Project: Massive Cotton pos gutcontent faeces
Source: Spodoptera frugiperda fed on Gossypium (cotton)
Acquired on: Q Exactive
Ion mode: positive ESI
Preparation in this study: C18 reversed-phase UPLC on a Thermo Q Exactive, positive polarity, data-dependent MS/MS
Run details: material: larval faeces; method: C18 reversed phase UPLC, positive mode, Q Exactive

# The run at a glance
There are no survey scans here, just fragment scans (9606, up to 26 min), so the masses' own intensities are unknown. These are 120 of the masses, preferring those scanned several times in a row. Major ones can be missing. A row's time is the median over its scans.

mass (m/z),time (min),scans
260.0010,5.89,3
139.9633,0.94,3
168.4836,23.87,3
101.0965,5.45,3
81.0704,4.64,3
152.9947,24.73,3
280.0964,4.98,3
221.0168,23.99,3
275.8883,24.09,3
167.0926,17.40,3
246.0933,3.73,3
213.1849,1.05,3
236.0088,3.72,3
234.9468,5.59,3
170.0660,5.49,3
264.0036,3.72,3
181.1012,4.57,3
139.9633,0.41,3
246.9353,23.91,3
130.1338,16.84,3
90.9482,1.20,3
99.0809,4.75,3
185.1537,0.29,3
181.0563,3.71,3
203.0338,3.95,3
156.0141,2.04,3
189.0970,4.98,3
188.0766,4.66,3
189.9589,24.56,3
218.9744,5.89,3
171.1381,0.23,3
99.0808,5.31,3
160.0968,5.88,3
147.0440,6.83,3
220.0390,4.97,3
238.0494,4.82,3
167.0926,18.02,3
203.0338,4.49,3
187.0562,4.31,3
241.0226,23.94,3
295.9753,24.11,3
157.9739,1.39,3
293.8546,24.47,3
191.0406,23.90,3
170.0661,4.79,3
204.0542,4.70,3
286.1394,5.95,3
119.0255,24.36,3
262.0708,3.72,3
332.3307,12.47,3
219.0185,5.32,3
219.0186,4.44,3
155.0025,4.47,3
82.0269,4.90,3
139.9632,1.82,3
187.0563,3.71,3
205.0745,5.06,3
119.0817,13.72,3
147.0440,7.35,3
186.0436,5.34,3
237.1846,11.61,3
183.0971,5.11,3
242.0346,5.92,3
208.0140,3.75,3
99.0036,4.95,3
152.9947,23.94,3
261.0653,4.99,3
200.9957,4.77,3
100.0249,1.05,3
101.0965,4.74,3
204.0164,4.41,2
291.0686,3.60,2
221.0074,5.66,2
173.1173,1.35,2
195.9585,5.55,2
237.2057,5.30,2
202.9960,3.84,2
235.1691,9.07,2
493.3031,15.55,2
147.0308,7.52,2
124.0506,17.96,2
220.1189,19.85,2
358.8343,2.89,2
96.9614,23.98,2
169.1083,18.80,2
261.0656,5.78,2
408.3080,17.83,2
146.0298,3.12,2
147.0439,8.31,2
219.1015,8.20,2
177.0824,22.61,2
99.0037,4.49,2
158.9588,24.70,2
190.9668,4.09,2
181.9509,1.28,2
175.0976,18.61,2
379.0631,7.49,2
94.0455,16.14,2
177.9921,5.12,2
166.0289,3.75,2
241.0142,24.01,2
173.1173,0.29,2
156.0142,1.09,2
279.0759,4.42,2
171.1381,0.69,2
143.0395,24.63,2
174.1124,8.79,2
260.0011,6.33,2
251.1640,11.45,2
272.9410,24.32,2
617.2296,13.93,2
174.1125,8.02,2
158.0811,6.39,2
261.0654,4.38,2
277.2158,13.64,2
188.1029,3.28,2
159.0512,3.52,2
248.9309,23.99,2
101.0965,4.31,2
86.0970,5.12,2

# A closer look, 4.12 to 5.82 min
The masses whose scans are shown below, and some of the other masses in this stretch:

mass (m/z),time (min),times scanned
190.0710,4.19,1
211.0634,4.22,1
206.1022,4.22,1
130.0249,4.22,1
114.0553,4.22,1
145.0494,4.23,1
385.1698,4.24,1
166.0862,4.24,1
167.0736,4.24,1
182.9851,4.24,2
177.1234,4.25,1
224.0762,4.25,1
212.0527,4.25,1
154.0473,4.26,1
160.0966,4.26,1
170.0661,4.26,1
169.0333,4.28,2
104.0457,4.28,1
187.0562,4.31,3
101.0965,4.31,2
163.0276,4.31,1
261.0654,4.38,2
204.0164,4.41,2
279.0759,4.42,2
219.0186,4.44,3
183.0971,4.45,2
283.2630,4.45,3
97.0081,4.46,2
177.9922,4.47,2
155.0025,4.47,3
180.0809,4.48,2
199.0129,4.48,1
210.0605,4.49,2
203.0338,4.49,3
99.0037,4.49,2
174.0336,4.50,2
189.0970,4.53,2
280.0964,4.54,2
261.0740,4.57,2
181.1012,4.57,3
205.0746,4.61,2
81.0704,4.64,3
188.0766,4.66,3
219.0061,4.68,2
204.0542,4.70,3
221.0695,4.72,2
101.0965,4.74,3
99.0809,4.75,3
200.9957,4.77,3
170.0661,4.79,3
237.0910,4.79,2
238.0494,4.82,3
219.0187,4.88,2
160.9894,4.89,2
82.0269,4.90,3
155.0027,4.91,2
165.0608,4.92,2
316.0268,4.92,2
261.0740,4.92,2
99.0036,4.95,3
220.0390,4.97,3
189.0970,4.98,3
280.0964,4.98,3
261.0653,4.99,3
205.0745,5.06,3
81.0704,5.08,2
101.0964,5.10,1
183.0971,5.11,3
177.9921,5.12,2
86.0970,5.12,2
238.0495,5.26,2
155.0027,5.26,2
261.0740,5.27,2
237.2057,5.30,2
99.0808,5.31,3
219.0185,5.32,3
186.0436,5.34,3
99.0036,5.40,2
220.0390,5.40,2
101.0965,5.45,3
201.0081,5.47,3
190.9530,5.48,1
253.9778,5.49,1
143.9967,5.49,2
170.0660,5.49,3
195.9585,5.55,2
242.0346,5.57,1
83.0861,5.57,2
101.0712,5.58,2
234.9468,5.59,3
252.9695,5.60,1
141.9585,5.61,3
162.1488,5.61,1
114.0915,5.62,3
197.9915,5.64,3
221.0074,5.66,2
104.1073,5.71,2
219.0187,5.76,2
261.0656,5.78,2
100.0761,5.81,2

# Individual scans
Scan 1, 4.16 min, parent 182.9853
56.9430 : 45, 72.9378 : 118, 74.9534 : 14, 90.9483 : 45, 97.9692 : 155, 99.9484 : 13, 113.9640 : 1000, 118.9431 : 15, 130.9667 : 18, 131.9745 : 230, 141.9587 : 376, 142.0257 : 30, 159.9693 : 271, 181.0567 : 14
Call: Likely inorganic or metal-containing ion.

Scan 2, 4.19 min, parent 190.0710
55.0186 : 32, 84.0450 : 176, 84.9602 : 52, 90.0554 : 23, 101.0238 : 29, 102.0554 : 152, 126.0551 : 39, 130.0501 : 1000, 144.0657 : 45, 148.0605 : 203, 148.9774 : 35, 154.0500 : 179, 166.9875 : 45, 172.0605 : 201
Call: Likely N-acetyl-dl-glutamic acid, CC(=O)NC(CCC(=O)O)C(=O)O (C7H11NO5, [M+H]+). Class: Carboxylic acids and derivatives.
Peak formulas, by exact mass: 172.0605 C7H10NO4+ | 154.0500 C7H8NO3+ | 148.0605 C5H10NO4+ | 144.0657 C6H10NO3+ | 130.0501 C5H8NO3+ from *CC(NC(C)=O)C(=O)O | 102.0554 C4H8NO2+ | 84.0450 C4H6NO+
Candidates for C7H11NO5 [M+H]+, with the chance of each: N-acetyl-dl-glutamic acid, CC(=O)NC(CCC(=O)O)C(=O)O, p=89% | none of these, p=11%

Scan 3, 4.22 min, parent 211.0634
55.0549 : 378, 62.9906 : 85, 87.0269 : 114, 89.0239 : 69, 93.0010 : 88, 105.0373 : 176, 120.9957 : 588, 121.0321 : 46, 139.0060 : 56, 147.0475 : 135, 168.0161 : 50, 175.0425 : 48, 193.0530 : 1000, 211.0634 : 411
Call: Likely formula C7H14O5S ([M+H]+, ion C7H15O5S+).
Peak formulas, by exact mass: 211.0634 precursor | 193.0530 C7H13O4S+ | 175.0425 C7H11O3S+ | 147.0475 C6H11O2S+ | 139.0060 C3H7O4S+ | 121.0321 C4H9O2S+ | 120.9957 C3H5O3S+ | 105.0373 C4H9OS+ | 93.0010 C2H5O2S+ | 89.0239 C3H5O3+ | 87.0269 C4H7S+ | 62.9906 CH3OS+ | 55.0549 C4H7+

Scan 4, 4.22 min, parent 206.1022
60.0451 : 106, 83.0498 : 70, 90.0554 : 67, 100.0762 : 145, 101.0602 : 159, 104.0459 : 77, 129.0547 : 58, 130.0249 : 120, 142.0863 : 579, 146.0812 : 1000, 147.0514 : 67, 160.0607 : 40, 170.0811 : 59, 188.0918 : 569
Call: Level 3: related to the [M+H]+ ion of Alaremycin 2, CC(=O)NC(C)C(=O)CCC(=O)O, with +H2O (+18.0106 Da). Ion formula C8H16NO5+. The link is tentative.
Peak formulas, by exact mass: 188.0918 C8H14NO4+ | 170.0811 C8H12NO3+ | 146.0812 C6H12NO3+ | 142.0863 C7H12NO2+ | 129.0547 C6H9O3+ | 101.0602 C5H9O2+ | 100.0762 C5H10NO+ | 90.0554 C3H8NO2+ | 83.0498 C5H7O+ | 60.0451 C2H6NO+

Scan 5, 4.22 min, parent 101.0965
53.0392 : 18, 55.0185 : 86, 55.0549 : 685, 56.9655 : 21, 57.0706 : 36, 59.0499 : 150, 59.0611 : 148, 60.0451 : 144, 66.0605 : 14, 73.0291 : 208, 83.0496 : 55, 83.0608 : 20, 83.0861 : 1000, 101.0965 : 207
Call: Likely formula C6H12O ([M+H]+, ion C6H13O+).
Peak formulas, by exact mass: 101.0965 precursor | 83.0861 C6H11+ | 59.0499 C3H7O+ | 55.0549 C4H7+
Candidates for C6H12O [M+H]+, with the chance of each: Ethyl isopropyl ketone, CCC(=O)C(C)C, p=12% | Methyl isobutyl ketone, CC(=O)CC(C)C, p=3% | none of these, p=85%

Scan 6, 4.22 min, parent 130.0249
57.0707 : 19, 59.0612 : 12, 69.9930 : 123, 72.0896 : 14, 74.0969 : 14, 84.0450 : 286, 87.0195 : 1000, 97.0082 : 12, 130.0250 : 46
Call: Likely Cyanuric acid, Oc1nc(O)nc(O)n1 (C3H3N3O3, [M+H]+).
Peak formulas, by exact mass: 130.0250 precursor | 87.0195 C2H3N2O2+ | 69.9930 C2NO2+
Candidates for C3H3N3O3 [M+H]+, with the chance of each: Cyanuric acid, Oc1nc(O)nc(O)n1, p=74% | Cyamelide, N=c1oc(=N)oc(=N)o1, p=3% | none of these, p=23%

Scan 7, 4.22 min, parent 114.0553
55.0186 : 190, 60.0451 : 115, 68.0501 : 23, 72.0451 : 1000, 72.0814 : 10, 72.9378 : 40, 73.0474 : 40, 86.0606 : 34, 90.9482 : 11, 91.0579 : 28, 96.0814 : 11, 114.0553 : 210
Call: Composition C5H8NO2+; not identified further.
Peak formulas, by exact mass: 72.0451 C3H6NO+ | 60.0451 C2H6NO+ | 55.0186 C3H3O+
Candidates, with the chance of each: N-formyl-N-methylprop-2-enamide, C=CC(=O)N(C)C=O as [M+H]+, p=6% | N-Acetyl-beta-alanine, CC(=O)NCCC(=O)O as [M+H-H2O]+, p=5% | N-ethenyl-N-formylacetamide, C=CN(C=O)C(C)=O as [M+H]+, p=3% | Glutarimide, O=C1CCCC(=O)N1 as [M+H]+, p=3% | none of these, p=83%

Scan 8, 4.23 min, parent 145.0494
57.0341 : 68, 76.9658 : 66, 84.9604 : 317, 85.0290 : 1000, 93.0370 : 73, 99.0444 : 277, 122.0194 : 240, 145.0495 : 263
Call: Composition C6H9O4+; not identified further.
Peak formulas, by exact mass: 145.0495 precursor | 99.0444 C5H7O2+ | 85.0290 C4H5O2+ | 57.0341 C3H5O+

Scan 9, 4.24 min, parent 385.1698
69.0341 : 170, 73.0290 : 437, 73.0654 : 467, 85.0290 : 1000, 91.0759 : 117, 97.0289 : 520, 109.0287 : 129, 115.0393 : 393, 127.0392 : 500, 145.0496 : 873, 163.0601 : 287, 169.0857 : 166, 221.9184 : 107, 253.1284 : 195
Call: Likely formula C15H28O11 ([M+H]+, ion C15H29O11+).
Peak formulas, by exact mass: 253.1284 C10H21O7+ | 169.0857 C9H13O3+ | 163.0601 C6H11O5+ | 145.0496 C6H9O4+ | 127.0392 C6H7O3+ | 115.0393 C5H7O3+ | 109.0287 C6H5O2+ | 97.0289 C5H5O2+ | 91.0759 C4H11O2+ | 85.0290 C4H5O2+ | 73.0654 C4H9O+ | 73.0290 C3H5O2+ | 69.0341 C4H5O+

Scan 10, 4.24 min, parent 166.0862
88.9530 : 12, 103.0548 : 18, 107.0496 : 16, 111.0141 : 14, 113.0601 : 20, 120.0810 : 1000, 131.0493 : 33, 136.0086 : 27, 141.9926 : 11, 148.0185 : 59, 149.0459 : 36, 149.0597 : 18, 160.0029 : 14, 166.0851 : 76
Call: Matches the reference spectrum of Phenylalanine. Formula C9H11NO2, ion [M+H]+, structure c1ccccc1CC(N)C(=O)O. Compound class: Carboxylic acids and derivatives.
Peak formulas, by exact mass: 166.0851 precursor | 149.0597 C9H9O2+ | 131.0493 C9H7O+ | 120.0810 C8H10N+ | 107.0496 C7H7O+ | 103.0548 C8H7+

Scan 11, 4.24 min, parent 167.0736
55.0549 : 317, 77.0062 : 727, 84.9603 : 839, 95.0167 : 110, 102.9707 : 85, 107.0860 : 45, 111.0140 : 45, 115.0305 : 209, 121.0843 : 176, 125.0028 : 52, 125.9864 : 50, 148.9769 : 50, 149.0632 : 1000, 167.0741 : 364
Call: Likely formula C6H14O3S ([M+H]+, ion C6H15O3S+). Class: Sulfonyls.
Peak formulas, by exact mass: 167.0741 precursor | 149.0632 C6H13O2S+ | 95.0167 C2H7O2S+ | 77.0062 C2H5OS+ | 55.0549 C4H7+

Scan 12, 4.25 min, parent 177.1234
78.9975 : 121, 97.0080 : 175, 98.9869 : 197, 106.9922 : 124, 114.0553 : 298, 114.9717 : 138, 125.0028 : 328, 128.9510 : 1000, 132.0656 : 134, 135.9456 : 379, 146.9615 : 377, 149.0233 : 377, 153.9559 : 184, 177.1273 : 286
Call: Best ion formula, uncertain: C7H17N2O3+. Another ion of the same compound would help confirm this. Some main peaks are unassigned, so the spectrum may be mixed.

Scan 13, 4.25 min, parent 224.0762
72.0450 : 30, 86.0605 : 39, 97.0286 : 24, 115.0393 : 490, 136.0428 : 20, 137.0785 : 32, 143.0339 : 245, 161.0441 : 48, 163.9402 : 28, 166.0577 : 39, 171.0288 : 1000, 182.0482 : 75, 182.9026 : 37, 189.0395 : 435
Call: Likely formula C7H10O7 ([M+NH4]+, ion C7H14NO7+).
Peak formulas, by exact mass: 189.0395 C7H9O6+ | 171.0288 C7H7O5+ | 161.0441 C6H9O5+ | 143.0339 C6H7O4+ | 115.0393 C5H7O3+
Candidates for C7H10O7 [M+NH4]+, with the chance of each: Homocitric acid, O=C(O)CCC(O)(CC(=O)O)C(=O)O, p=22% | Homoisocitric acid, O=C(O)CCC(C(=O)O)C(O)C(=O)O, p=13% | 2-methylisocitrate, CC(O)(C(=O)O)C(CC(=O)O)C(=O)O, p=6% | 2-methylcitrate, CC(C(=O)O)C(O)(CC(=O)O)C(=O)O, p=3% | 1-hydroxy-2-methylpropane-1,2,3-tricarboxylic acid, CC(CC(=O)O)(C(=O)O)C(O)C(=O)O, p=3% | none of these, p=53%

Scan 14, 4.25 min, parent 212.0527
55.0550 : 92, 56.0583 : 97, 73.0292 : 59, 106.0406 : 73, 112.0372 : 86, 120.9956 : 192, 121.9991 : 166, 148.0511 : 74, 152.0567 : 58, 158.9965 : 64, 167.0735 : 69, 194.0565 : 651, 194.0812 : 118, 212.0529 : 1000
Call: Comes out with scan 2, and the two masses fit one molecule, C7H11NO5, as [M+H]+ there and [M+Na]+ here. The ion is then C7H11NNaO5+.

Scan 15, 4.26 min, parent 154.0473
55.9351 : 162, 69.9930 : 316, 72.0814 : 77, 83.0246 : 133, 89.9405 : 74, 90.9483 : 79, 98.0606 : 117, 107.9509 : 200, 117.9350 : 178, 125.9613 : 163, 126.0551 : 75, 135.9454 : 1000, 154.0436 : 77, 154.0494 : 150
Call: Composition C5H9NNaO3+; not identified further. Another ion of the same compound would help confirm this. Some main peaks are unassigned, so the spectrum may be mixed.

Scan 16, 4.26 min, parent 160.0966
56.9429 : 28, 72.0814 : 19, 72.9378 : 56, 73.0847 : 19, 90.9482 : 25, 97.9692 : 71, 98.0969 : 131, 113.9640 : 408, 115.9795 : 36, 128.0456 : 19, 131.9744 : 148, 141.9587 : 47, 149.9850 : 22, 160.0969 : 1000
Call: Best ion formula, uncertain: C7H14NO3+. The call may need more than this one scan.

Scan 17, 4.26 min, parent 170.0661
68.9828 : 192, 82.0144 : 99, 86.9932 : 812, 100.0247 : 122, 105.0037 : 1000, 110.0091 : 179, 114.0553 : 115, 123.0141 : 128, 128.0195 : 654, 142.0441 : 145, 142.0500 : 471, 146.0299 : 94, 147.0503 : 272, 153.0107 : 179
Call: Reads as magnesium adduct ion (MgC6H12NO3+).

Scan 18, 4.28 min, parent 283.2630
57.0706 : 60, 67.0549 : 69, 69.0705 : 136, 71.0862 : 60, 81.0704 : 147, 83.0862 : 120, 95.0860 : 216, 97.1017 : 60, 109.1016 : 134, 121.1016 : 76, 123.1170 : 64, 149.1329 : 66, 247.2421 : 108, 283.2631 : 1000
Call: Likely formula C18H34O2 ([M+H]+, ion C18H35O2+).
Peak formulas, by exact mass: 283.2631 precursor | 247.2421 C18H31+ | 149.1329 C11H17+ | 123.1170 C9H15+ | 121.1016 C9H13+ | 109.1016 C8H13+ | 97.1017 C7H13+ | 95.0860 C7H11+ | 83.0862 C6H11+ | 81.0704 C6H9+ | 71.0862 C5H11+ | 69.0705 C5H9+ | 67.0549 C5H7+ | 57.0706 C4H9+

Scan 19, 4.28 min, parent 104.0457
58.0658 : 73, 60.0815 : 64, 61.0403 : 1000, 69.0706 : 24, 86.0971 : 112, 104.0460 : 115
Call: Best ion formula, uncertain: C2H6N3O2+. The call may need more than this one scan.

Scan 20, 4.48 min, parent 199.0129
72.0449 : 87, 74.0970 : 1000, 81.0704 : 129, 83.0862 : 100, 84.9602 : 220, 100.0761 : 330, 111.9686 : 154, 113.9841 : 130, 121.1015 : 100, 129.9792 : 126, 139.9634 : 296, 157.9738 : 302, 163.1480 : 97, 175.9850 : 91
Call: Reads as calcium adduct ion (CaC4H10NO4Na+).

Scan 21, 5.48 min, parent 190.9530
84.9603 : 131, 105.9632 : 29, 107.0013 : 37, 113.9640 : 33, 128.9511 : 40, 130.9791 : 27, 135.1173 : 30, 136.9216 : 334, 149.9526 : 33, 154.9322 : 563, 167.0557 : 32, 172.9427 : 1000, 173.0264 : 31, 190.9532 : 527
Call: Likely inorganic or metal-containing ion.

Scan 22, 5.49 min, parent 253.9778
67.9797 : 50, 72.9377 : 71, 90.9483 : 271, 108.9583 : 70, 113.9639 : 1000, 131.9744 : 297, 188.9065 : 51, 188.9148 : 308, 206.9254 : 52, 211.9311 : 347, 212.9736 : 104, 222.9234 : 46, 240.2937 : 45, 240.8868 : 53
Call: Likely inorganic or metal-containing ion.

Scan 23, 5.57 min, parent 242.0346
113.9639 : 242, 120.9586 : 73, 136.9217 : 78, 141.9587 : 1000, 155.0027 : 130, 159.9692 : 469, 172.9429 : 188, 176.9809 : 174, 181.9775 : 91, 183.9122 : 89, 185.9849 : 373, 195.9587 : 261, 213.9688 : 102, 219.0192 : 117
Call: Likely inorganic or metal-containing ion.

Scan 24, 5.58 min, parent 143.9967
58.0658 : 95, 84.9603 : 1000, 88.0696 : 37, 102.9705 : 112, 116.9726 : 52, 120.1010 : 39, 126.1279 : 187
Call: Likely inorganic or metal-containing ion. This scan alone may not settle the call.

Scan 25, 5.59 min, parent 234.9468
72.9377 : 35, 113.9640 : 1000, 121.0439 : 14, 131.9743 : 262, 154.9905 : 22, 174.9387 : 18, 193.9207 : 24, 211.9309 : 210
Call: Likely inorganic or metal-containing ion.

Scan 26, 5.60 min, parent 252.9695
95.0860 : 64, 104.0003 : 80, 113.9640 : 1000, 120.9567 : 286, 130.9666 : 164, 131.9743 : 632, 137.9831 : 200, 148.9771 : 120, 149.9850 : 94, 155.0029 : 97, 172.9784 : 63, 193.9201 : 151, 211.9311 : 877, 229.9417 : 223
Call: Likely inorganic or metal-containing ion.

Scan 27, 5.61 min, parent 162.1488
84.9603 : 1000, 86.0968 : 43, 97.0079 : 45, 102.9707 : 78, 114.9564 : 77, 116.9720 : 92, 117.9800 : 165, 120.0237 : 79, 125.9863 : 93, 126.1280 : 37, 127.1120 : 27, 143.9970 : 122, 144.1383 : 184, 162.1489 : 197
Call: Best ion formula, uncertain: C8H20NO2+. Some main peaks are unassigned, so the spectrum may be mixed.

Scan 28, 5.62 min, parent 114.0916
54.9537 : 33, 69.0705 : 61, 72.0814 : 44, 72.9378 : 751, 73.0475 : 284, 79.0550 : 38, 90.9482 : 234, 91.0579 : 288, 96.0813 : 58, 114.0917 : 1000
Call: Composition C6H12NO+; not identified further. This scan alone may not settle the call. Some main peaks are unassigned, so the spectrum may be mixed.

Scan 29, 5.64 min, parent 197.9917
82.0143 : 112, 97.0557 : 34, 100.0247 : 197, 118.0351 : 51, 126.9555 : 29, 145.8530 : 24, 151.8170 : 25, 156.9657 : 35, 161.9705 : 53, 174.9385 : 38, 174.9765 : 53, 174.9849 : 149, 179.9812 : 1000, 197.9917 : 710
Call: Likely inorganic or metal-containing ion. This scan alone may not settle the call.

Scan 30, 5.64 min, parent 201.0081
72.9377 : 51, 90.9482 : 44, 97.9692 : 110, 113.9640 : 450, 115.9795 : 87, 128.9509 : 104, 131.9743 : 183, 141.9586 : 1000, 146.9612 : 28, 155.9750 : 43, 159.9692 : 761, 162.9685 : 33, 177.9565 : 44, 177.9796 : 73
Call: Likely inorganic or metal-containing ion.

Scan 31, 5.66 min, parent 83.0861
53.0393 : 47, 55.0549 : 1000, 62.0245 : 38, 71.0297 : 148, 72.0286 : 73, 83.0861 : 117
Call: Precursor loses C2H4 to 55.0549. By mass alone: 55.0549 C4H7+. Formula: undetermined. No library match.

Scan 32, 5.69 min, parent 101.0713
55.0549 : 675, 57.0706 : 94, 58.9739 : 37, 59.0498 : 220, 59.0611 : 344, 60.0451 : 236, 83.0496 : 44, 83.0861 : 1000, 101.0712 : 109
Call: Best ion formula, uncertain: C4H9N2O+.

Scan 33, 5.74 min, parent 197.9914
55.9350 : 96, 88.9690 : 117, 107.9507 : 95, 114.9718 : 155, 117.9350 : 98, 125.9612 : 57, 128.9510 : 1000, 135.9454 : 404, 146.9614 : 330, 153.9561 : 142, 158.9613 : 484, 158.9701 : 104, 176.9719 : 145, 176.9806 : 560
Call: Likely inorganic or metal-containing ion.

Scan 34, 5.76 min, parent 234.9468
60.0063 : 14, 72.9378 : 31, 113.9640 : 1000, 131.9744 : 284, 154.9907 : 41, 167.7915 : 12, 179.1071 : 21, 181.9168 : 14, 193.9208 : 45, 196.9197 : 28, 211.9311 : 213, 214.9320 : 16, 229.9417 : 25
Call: Likely inorganic or metal-containing ion.

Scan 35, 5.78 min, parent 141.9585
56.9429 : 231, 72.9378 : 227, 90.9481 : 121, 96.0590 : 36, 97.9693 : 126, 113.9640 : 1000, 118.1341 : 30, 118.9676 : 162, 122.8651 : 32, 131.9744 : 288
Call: Likely inorganic or metal-containing ion.

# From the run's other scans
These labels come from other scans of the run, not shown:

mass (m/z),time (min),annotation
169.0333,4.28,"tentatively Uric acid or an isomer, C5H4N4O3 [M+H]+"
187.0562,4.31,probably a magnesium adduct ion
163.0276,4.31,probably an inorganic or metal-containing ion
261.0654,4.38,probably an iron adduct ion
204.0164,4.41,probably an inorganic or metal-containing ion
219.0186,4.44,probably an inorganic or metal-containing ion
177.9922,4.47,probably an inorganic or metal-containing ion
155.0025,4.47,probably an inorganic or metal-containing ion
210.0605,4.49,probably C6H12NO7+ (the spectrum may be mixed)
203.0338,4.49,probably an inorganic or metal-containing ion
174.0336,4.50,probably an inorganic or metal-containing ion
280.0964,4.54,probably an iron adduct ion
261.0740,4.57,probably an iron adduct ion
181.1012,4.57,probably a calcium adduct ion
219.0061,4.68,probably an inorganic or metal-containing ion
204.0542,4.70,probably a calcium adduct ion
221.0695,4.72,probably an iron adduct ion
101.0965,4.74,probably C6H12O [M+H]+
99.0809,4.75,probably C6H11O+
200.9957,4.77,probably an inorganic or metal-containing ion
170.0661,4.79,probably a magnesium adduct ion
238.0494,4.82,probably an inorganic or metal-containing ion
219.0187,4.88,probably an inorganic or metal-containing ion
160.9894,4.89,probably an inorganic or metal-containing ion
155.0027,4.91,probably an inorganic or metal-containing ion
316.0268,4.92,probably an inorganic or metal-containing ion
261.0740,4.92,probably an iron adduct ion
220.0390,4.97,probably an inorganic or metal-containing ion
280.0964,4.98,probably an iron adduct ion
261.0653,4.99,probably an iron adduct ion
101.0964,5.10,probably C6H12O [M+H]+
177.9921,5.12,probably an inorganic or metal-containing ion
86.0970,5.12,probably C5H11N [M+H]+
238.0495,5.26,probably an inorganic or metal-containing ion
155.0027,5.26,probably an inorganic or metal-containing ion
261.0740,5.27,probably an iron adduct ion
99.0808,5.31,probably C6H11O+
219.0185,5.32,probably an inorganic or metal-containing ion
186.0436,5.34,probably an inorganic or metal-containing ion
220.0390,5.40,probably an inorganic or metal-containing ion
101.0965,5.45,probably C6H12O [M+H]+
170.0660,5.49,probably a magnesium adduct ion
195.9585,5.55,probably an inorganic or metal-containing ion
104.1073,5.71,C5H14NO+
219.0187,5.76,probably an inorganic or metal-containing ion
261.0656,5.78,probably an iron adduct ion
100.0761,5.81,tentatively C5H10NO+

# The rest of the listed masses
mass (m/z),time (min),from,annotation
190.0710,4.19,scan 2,"likely N-acetyl-dl-glutamic acid, C7H11NO5 [M+H]+"
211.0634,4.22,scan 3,probably C7H14O5S [M+H]+
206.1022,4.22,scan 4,C8H16NO5+
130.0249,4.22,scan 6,"likely Cyanuric acid, C3H3N3O3 [M+H]+"
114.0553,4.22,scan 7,C5H8NO2+
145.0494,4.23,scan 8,C6H9O4+
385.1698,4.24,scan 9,probably C15H28O11 [M+H]+
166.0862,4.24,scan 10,"putatively Phenylalanine, C9H11NO2 [M+H]+"
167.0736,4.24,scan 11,probably C6H14O3S [M+H]+
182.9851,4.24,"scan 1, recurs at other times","probably an inorganic or metal-containing ion (perhaps background, or a peak's tail)"
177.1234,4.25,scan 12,tentatively C7H17N2O3+ (the spectrum may be mixed)
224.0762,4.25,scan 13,probably C7H10O7 [M+NH4]+
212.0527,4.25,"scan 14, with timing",probably [M+Na]+ of the molecule that gives 190.0710 (likely N-acetyl-dl-glutamic acid)
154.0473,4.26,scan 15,probably C5H9NNaO3+ (the spectrum may be mixed)
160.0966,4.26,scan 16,tentatively C7H14NO3+
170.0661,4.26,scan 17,probably a magnesium adduct ion
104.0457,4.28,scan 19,tentatively C2H6N3O2+
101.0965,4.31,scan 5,probably C6H12O [M+H]+
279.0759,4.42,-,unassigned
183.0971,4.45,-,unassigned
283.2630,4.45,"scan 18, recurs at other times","probably C18H34O2 [M+H]+ (perhaps background, or a peak's tail)"
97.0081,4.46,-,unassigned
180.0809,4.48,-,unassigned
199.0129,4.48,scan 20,probably a calcium adduct ion
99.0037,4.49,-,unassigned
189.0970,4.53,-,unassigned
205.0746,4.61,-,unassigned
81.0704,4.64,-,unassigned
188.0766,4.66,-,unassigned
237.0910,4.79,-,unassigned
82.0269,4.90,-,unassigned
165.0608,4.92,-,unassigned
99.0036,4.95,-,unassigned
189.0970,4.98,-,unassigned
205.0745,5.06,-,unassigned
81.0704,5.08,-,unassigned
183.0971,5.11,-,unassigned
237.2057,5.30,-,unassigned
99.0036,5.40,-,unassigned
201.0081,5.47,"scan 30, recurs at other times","probably an inorganic or metal-containing ion (perhaps background, or a peak's tail)"
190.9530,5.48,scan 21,probably an inorganic or metal-containing ion
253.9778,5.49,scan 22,probably an inorganic or metal-containing ion
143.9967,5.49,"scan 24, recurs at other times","probably an inorganic or metal-containing ion (perhaps background, or a peak's tail)"
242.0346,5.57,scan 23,probably an inorganic or metal-containing ion
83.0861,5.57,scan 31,unassigned
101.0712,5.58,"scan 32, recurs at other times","tentatively C4H9N2O+ (perhaps background, or a peak's tail)"
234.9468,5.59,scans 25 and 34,probably an inorganic or metal-containing ion
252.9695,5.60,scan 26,probably an inorganic or metal-containing ion
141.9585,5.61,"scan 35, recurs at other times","probably an inorganic or metal-containing ion (perhaps background, or a peak's tail)"
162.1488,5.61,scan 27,tentatively C8H20NO2+ (the spectrum may be mixed)
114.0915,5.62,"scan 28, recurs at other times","probably C6H12NO+ (the spectrum may be mixed) (perhaps background, or a peak's tail)"
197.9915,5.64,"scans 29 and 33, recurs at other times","probably an inorganic or metal-containing ion (perhaps background, or a peak's tail)"
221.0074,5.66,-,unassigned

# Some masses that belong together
- At 4.19 min, 2 masses probably come from one molecule, likely N-acetyl-dl-glutamic acid (C7H11NO5): 190.0710 [M+H]+ and 212.0527 [M+Na]+.